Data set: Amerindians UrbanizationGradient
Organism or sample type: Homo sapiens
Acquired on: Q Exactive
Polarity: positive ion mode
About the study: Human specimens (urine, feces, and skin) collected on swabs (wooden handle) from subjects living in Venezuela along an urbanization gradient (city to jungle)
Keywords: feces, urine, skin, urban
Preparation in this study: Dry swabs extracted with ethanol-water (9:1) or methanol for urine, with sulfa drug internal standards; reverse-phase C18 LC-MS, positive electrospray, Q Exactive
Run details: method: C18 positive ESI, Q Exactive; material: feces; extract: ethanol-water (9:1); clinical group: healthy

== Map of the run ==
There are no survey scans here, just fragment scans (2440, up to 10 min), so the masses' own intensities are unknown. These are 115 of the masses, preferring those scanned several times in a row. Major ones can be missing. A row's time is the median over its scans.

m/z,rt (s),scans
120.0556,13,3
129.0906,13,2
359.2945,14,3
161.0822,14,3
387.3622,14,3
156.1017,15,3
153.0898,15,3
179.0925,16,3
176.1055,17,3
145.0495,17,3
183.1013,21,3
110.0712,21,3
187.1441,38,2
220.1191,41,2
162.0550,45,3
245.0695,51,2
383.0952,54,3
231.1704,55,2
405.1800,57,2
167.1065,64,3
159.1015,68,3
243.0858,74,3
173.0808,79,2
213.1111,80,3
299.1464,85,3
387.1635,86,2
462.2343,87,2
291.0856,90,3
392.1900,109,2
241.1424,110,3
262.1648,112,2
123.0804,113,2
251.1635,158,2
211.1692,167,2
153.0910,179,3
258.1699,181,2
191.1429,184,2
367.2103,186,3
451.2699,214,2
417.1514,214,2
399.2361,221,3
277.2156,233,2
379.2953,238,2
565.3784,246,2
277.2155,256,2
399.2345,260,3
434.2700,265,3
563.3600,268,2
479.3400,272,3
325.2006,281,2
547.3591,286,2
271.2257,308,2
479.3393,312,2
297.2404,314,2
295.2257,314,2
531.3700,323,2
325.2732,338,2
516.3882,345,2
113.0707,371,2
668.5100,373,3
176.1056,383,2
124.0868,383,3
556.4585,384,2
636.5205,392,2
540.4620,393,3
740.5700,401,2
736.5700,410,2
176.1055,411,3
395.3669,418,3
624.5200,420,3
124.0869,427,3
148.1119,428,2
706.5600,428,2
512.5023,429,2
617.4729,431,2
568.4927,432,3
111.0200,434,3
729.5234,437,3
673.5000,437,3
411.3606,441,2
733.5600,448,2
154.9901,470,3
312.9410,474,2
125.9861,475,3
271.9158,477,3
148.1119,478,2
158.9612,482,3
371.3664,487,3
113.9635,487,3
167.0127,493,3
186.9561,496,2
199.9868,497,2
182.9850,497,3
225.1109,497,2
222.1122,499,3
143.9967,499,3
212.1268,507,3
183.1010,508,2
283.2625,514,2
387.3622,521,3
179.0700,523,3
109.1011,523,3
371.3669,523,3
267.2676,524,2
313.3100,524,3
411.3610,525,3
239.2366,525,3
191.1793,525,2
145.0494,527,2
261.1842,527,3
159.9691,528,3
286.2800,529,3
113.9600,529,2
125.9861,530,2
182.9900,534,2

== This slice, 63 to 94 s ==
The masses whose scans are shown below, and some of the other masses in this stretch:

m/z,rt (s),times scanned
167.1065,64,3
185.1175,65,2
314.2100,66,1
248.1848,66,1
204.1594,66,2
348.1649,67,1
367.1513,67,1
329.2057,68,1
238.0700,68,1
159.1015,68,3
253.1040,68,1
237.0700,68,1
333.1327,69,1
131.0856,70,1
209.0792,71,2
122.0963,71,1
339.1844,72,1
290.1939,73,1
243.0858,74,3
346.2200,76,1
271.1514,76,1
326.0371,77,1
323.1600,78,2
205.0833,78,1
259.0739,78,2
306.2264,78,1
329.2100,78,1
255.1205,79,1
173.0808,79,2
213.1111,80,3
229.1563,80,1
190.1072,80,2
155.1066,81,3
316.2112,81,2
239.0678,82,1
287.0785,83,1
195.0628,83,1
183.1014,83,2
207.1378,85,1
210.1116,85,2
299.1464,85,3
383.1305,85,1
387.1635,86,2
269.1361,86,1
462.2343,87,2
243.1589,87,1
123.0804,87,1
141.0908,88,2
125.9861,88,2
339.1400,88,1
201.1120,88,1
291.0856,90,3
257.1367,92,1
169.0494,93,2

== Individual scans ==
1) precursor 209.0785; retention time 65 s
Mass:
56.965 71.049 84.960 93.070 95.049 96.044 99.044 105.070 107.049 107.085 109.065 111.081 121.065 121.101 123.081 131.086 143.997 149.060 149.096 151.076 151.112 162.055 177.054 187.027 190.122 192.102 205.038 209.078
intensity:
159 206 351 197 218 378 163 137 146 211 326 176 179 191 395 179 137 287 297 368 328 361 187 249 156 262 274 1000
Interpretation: Composition C9H14NaO4+; not identified further. This ion alone may not settle the call.

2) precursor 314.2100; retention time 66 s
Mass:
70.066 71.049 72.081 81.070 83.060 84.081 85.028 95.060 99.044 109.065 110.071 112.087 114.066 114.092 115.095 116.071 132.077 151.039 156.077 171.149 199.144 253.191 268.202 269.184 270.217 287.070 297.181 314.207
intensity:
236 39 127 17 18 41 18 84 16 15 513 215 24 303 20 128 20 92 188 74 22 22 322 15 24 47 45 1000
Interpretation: Low-mass fragments fit 116.071 C5H10NO2+, 114.092 C6H12NO+, 112.087 C5H10N3+, 110.071 C5H8N3+, 95.060 C5H7N2+, 84.081 C5H10N+, 72.081 C4H10N+, 71.049 C4H7O+, 70.066 C4H8N+.

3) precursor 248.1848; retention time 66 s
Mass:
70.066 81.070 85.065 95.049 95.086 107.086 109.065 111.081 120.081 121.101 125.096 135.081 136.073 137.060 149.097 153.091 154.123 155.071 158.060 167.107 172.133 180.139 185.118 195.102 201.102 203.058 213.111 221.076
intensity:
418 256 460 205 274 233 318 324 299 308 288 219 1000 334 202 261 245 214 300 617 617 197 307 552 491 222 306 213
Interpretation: Best ion formula, uncertain: C12H26NO4+. (p = 0.53).
Annotated peaks: 185.118 C10H17O3+; 180.139 C11H18NO+; 172.133 C9H18NO2+ (loss of C3H8O2); 167.107 C10H15O2+; 154.123 C9H16NO+; 153.091 C9H13O2+; 149.097 C10H13O+; 135.081 C9H11O+; 120.081 C8H10N+; 111.081 C7H11O+; 109.065 C7H9O+; 107.086 C8H11+; 95.086 C7H11+; 95.049 C6H7O+; 85.065 C5H9O+; 81.070 C6H9+; 70.066 C4H8N+

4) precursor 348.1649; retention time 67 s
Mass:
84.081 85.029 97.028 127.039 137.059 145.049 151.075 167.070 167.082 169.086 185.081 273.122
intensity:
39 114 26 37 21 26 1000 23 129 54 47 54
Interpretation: [M+NH4]+ of C15H22O8; probably COc1cc(CCO)ccc1OC1OC(CO)C(O)C(O)C1O or a near isomer. (p = 0.77). Likely class: Organooxygen compounds.
Candidates for C15H22O8 [M+NH4]+, with the chance of each: 0.11 COc1cc(CCO)ccc1OC1OC(CO)C(O)C(O)C1O; 0.08 COc1cc(CCOC2OC(CO)C(O)C(O)C2O)ccc1O; 0.03 COc1ccc(CCO)cc1OC1OC(CO)C(O)C(O)C1O (in silico); 0.78 other
Annotated peaks: 185.081 C9H13O4+; 169.086 C9H13O3+; 151.075 C9H11O2+; 85.029 C4H5O2+

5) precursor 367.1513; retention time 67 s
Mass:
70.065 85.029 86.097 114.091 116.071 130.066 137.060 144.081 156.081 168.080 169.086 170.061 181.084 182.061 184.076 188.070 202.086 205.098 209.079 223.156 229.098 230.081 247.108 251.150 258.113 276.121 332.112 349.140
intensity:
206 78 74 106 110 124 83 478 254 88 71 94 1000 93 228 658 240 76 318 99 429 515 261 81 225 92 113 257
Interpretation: Best ion formula, uncertain: C17H23N2O7+. This scan alone may not settle the call. (p = 0.65).
Annotated peaks: 349.140 C17H21N2O6+ (loss of H2O); 332.112 C17H18NO6+ (loss of H2O + NH3); 258.113 C15H16NO3+; 247.108 C13H15N2O3+; 230.081 C13H12NO3+; 229.098 C13H13N2O2+; 205.098 C11H13N2O2+; 202.086 C12H12NO2+; 188.070 C11H10NO2+; 184.076 C12H10NO+; 182.061 C12H8NO+; 170.061 C11H8NO+; 169.086 C9H13O3+; 156.081 C11H10N+; 144.081 C10H10N+; 137.060 C8H9O2+; 130.066 C9H8N+; 116.071 C5H10NO2+; 114.091 C6H12NO+; 86.097 C5H12N+; 85.029 C4H5O2+; 70.065 C4H8N+

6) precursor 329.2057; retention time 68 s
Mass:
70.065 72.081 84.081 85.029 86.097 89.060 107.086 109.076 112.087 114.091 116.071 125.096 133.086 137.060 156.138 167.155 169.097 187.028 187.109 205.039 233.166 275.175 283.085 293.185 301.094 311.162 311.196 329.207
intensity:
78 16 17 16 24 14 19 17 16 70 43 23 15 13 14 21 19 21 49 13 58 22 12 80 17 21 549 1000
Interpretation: Losses from the precursor: H2O to 311.196, 2 H2O to 293.185. Tentative formulas, best first: C16H29N2O5+, score 0.85. The first would be C16H28N2O5 as [M+H]+. If C16H29N2O5+: peaks explained: 311.196 C16H27N2O4+, 293.185 C16H25N2O3+, 233.166 C14H21N2O+, 187.109 C8H15N2O3+, 116.071 C5H10NO2+, 114.091 C6H12NO+, 86.097 C5H12N+, 70.065 C4H8N+.

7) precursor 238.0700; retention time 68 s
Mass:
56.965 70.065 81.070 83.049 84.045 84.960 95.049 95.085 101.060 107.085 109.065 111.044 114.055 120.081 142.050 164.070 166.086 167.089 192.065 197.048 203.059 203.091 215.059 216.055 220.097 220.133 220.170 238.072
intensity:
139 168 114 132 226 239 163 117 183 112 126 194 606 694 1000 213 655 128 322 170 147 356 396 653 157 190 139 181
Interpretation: C11H12NO5+; most likely C11H11NO5 as [M+H]+. No structure assigned. This scan alone may not settle the call. (p = 0.89).
Candidates for C11H11NO5 [M+H]+, with the chance of each: 0.49 O=C(CN1C(=O)CCC1C(=O)O)c1ccco1; 0.51 other
Annotated peaks: 238.072 precursor; 203.059 C11H9NO3+•; 192.065 C10H10NO3+ (loss of CH2O2); 166.086 C9H12NO2+ (loss of C2O3); 164.070 C9H10NO2+ (loss of C2H2O3); 142.050 C6H8NO3+ (loss of C5H4O2); 120.081 C8H10N+; 114.055 C5H8NO2+; 111.044 C6H7O2+; 109.065 C7H9O+; 107.085 C8H11+; 101.060 C5H9O2+; 95.049 C6H7O+; 84.045 C4H6NO+; 83.049 C5H7O+; 81.070 C6H9+; 70.065 C4H8N+

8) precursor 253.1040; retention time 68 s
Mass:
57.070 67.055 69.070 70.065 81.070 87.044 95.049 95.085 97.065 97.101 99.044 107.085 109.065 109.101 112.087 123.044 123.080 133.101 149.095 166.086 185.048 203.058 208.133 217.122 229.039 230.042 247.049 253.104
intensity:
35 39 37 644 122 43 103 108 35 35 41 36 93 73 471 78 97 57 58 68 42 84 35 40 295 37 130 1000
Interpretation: Low-mass fragments fit 112.087 C5H10N3+, 109.101 C8H13+, 107.085 C8H11+, 97.101 C7H13+, 95.085 C7H11+, 87.044 C4H7O2+, 81.070 C6H9+, 69.070 C5H9+, 67.055 C5H7+, 57.070 C4H9+.

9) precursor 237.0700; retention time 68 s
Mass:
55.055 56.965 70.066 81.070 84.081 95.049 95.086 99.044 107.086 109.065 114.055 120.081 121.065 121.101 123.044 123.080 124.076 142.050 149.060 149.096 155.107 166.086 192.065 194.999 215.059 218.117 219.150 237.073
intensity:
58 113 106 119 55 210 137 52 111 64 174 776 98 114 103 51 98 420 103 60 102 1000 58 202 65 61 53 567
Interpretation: Low-mass fragments fit 124.076 C7H10NO+, 123.044 C7H7O2+, 121.065 C8H9O+, 120.081 C8H10N+, 109.065 C7H9O+, 107.086 C8H11+, 99.044 C5H7O2+, 95.086 C7H11+, 95.049 C6H7O+, 84.081 C5H10N+, 81.070 C6H9+, 70.066 C4H8N+, 55.055 C4H7+.

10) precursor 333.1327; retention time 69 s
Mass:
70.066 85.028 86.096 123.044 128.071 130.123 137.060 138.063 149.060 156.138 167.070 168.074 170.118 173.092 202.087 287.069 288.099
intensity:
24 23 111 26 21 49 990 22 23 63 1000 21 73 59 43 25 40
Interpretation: The ion at 167.070 would be the monomer if this is a proton-bound dimer. Low-mass fragments fit 173.092 C7H13N2O3+, 170.118 C9H16NO2+, 156.138 C9H18NO+, 86.096 C5H12N+. Tentative formulas, best first: C10H27N2O6P2+, score 0.18.

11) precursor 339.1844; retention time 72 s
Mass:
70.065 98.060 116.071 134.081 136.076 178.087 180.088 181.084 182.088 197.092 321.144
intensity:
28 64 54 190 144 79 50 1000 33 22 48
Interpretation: Low-mass fragments fit 136.076 C8H10NO+, 134.081 C5H12NO3+, 116.071 C5H10NO2+, 98.060 C5H8NO+.

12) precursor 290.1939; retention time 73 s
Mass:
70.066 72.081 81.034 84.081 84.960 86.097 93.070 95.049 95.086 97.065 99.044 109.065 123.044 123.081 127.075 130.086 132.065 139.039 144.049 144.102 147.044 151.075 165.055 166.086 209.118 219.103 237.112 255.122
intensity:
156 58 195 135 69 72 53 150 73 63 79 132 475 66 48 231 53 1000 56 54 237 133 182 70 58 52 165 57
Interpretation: Low-mass fragments fit 95.086 C7H11+, 93.070 C7H9+, 86.097 C5H12N+, 84.081 C5H10N+, 81.034 C5H5O+, 72.081 C4H10N+, 70.066 C4H8N+.

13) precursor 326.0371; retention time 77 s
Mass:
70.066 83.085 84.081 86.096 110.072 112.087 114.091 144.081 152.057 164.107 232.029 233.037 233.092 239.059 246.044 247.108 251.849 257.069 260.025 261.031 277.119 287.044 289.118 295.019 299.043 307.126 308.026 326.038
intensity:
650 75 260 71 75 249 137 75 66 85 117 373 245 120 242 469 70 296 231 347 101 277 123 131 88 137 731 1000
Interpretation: [M+H]+ of C11H11N5O3S2, probably Urothion, CSc1c(C(O)CO)sc2nc3nc(N)[nH]c(=O)c3nc12. (p = 0.76).
Candidates for C11H11N5O3S2 [M+H]+, with the chance of each: 0.76 Urothion, CSc1c(C(O)CO)sc2nc3nc(N)[nH]c(=O)c3nc12; 0.24 other
Annotated peaks: 326.038 precursor; 308.026 C11H10N5O2S2+ (loss of H2O); 295.019 C10H9N5O2S2+•; 261.031 C10H7N5O2S+•; 246.044 C10H8N5OS+ (loss of CH4O2S); 239.059 C9H11N4O2S+ (loss of C2HNOS); 233.037 C9H7N5OS+•; 232.029 C9H6N5OS+ (loss of C2H6O2S); 152.057 C5H6N5O+; 110.072 C5H8N3+; 70.066 C4H8N+

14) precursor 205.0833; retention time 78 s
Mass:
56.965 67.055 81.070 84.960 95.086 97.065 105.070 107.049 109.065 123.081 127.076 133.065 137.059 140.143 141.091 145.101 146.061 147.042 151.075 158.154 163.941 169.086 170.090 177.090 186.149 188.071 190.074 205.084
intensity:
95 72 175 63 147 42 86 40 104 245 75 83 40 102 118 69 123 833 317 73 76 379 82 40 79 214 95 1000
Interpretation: C10H14NaO3+; most likely C10H14O3 as [M+Na]+. No structure assigned. (p = 0.74).
Annotated peaks: 205.084 precursor; 169.086 C9H13O3+ (loss of CHNa); 151.075 C9H11O2+ (loss of CH3NaO); 147.042 C7H8NaO2+ (loss of C3H6O); 141.091 C8H13O2+ (loss of C2HNaO); 137.059 C8H9O2+ (loss of C2H5NaO); 133.065 C9H9O+; 127.076 C7H11O2+ (loss of C3H3NaO); 109.065 C7H9O+ (loss of C3H5NaO2); 107.049 C7H7O+ (loss of C3H7NaO2); 105.070 C8H9+; 97.065 C6H9O+; 95.086 C7H11+; 81.070 C6H9+; 67.055 C5H7+

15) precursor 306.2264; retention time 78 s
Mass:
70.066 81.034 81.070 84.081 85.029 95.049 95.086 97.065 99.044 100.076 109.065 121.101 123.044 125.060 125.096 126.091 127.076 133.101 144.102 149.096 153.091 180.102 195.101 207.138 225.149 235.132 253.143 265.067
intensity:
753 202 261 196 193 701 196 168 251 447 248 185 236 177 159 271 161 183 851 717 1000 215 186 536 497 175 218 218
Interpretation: Best ion formula, uncertain: C15H32NO5+. This scan alone may not settle the call. (p = 0.60).
Annotated peaks: 225.149 C13H21O3+; 207.138 C13H19O2+; 153.091 C9H13O2+; 149.096 C10H13O+; 127.076 C7H11O2+; 125.060 C7H9O2+; 123.044 C7H7O2+; 109.065 C7H9O+; 99.044 C5H7O2+; 97.065 C6H9O+; 95.086 C7H11+; 95.049 C6H7O+; 85.029 C4H5O2+; 81.070 C6H9+; 81.034 C5H5O+

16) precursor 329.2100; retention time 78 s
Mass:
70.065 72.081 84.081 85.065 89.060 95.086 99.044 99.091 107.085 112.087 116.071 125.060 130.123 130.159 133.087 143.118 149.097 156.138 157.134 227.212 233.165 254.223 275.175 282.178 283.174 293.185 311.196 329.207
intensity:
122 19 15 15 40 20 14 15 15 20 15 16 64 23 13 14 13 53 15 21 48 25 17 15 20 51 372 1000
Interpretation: Low-mass fragments fit 156.138 C9H18NO+, 130.159 C8H20N+, 130.123 C7H16NO+, 112.087 C5H10N3+, 95.086 C7H11+, 89.060 C4H9O2+, 72.081 C4H10N+, 70.065 C4H8N+.

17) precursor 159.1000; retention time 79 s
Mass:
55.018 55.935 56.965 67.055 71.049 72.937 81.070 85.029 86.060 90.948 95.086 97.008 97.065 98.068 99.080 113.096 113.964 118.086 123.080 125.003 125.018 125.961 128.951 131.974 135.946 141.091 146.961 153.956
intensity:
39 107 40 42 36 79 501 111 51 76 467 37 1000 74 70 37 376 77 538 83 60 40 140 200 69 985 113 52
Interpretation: Low-mass fragments fit 141.091 C8H13O2+, 118.086 C5H12NO2+, 99.080 C6H11O+, 97.065 C6H9O+, 95.086 C7H11+, 86.060 C4H8NO+, 85.029 C4H5O2+, 81.070 C6H9+.

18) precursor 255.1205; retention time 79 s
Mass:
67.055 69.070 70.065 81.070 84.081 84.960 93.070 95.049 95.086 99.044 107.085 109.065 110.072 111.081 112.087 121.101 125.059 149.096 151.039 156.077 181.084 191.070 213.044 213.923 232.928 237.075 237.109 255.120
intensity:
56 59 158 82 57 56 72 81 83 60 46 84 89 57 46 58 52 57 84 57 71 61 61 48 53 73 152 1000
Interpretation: Losses from the precursor: H2O to 237.109. Tentative formulas, best first: C9H15N6O3+, score 0.56. The first would be C9H14N6O3 as [M+H]+. If C9H15N6O3+: fragment formulas: 237.109 C9H13N6O2+, 181.084 C6H9N6O+, 156.077 C6H10N3O2+, 112.087 C5H10N3+, 110.072 C5H8N3+, 99.044 C5H7O2+, 84.081 C5H10N+, 70.065 C4H8N+, 69.070 C5H9+, 67.055 C5H7+.

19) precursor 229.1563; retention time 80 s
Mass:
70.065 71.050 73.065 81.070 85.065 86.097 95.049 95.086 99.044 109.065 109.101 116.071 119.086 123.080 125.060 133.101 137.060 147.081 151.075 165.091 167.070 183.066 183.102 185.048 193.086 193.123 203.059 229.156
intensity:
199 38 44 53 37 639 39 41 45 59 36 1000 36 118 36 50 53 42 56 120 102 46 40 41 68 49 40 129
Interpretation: Low-mass fragments fit 116.071 C5H10NO2+, 109.065 C7H9O+, 86.097 C5H12N+, 81.070 C6H9+, 70.065 C4H8N+.

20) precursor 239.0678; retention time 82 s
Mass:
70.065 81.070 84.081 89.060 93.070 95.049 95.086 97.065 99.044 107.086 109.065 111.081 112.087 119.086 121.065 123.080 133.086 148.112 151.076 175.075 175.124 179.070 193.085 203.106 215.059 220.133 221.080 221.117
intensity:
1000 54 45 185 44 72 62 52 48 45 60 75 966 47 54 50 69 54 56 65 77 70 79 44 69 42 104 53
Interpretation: Low-mass fragments fit 121.065 C8H9O+, 112.087 C5H10N3+, 111.081 C7H11O+, 109.065 C7H9O+, 97.065 C6H9O+, 95.086 C7H11+, 95.049 C6H7O+, 89.060 C4H9O2+, 81.070 C6H9+, 70.065 C4H8N+.

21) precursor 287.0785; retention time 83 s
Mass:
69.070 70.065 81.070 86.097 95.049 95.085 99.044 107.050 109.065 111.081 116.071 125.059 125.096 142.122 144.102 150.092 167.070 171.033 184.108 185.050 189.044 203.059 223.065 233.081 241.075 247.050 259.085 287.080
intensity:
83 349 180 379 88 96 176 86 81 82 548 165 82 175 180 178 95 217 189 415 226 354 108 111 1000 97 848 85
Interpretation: Losses from the precursor: CO to 259.085. Low-mass fragments fit 150.092 C9H12NO+, 116.071 C5H10NO2+, 111.081 C7H11O+, 109.065 C7H9O+, 107.050 C7H7O+, 99.044 C5H7O2+, 95.085 C7H11+, 95.049 C6H7O+, 86.097 C5H12N+, 81.070 C6H9+, 70.065 C4H8N+, 69.070 C5H9+. Tentative formulas, best first: C11H16N2O5P+, score 0.20.

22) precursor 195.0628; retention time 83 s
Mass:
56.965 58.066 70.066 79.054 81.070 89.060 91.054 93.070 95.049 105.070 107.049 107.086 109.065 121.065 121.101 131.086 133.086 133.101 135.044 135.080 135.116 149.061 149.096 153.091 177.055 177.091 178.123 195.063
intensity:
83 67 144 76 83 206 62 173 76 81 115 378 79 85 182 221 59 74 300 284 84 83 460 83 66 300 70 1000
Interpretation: Low-mass fragments fit 109.065 C7H9O+, 95.049 C6H7O+, 93.070 C7H9+, 89.060 C4H9O2+, 81.070 C6H9+, 79.054 C6H7+, 58.066 C3H8N+.

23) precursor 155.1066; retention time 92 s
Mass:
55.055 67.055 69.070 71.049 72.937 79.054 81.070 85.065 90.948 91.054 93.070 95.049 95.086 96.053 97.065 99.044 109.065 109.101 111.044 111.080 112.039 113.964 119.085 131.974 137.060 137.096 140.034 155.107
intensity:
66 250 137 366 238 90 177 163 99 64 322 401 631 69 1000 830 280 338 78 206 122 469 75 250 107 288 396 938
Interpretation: Composition C9H15O2+; not identified further. Possibly formed in the source. (p = 1.00).
Annotated peaks: 155.107 precursor; 137.096 C9H13O+ (loss of H2O); 119.085 C9H11+ (loss of 2 H2O); 111.080 C7H11O+ (loss of C2H4O); 111.044 C6H7O2+ (loss of C3H8); 109.101 C8H13+ (loss of CH2O2); 109.065 C7H9O+ (loss of C2H6O); 99.044 C5H7O2+ (loss of C4H8); 97.065 C6H9O+ (loss of C3H6O); 95.086 C7H11+ (loss of C2H4O2); 95.049 C6H7O+ (loss of C3H8O); 93.070 C7H9+ (loss of C2H6O2); 91.054 C7H7+; 85.065 C5H9O+ (loss of C4H6O); 81.070 C6H9+ (loss of C3H6O2); 79.054 C6H7+ (loss of C3H8O2); 71.049 C4H7O+ (loss of C5H8O); 69.070 C5H9+ (loss of C4H6O2); 67.055 C5H7+ (loss of C4H8O2); 55.055 C4H7+

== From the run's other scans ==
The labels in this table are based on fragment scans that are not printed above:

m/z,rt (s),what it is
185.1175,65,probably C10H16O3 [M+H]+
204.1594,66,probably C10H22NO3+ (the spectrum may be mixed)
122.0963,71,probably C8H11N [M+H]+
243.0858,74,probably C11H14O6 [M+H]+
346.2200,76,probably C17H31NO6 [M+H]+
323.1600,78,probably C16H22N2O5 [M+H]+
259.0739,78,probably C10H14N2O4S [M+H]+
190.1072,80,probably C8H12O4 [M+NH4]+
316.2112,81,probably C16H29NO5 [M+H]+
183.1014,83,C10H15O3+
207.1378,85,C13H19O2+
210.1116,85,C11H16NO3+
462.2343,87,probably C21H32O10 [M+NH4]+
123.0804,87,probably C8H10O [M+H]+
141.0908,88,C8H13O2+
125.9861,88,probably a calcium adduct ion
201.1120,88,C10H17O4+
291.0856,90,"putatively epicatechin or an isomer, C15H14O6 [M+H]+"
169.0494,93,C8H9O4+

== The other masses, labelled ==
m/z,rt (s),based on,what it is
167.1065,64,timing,probably [M+H-H2O]+ of the molecule that gives 185.1175 (C10H16O3)
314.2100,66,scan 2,unknown
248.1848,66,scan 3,tentatively C12H26NO4+
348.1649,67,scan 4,"likely COc1cc(CCO)ccc1OC1OC(CO)C(O)C(O)C1O or an isomer, C15H22O8 [M+NH4]+"
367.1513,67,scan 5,tentatively C17H23N2O7+
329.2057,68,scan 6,unknown
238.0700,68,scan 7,probably C11H11NO5 [M+H]+
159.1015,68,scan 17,unknown
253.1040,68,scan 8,unknown
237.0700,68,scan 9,unknown
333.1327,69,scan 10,unknown
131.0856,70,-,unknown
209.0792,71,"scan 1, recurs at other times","probably C9H14NaO4+ (perhaps background, or a peak's tail)"
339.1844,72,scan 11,unknown
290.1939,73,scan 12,unknown
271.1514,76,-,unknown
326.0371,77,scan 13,"likely Urothion, C11H11N5O3S2 [M+H]+"
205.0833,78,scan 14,probably C10H14O3 [M+Na]+
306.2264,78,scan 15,tentatively C15H32NO5+
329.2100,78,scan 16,unknown
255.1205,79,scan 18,unknown
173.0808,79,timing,probably [M+H]+ of the molecule that gives 190.1072 (C8H12O4)
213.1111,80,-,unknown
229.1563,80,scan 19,unknown
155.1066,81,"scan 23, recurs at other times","C9H15O2+ (perhaps background, or a peak's tail)"
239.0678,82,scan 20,unknown
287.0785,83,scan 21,unknown
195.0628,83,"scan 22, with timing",probably [M+Na]+ of the molecule that gives 190.1072 (C8H12O4)
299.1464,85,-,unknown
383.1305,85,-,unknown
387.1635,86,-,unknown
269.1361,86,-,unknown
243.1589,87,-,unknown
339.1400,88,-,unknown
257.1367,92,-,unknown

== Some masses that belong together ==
- At 65 s, 2 masses probably come from one molecule, C10H16O3: 185.1175 [M+H]+ and 167.1065 [M+H-H2O]+.
- At 80 s, 3 masses probably come from one molecule, C8H12O4: 190.1072 [M+NH4]+, 173.0808 [M+H]+ and 195.0628 [M+Na]+.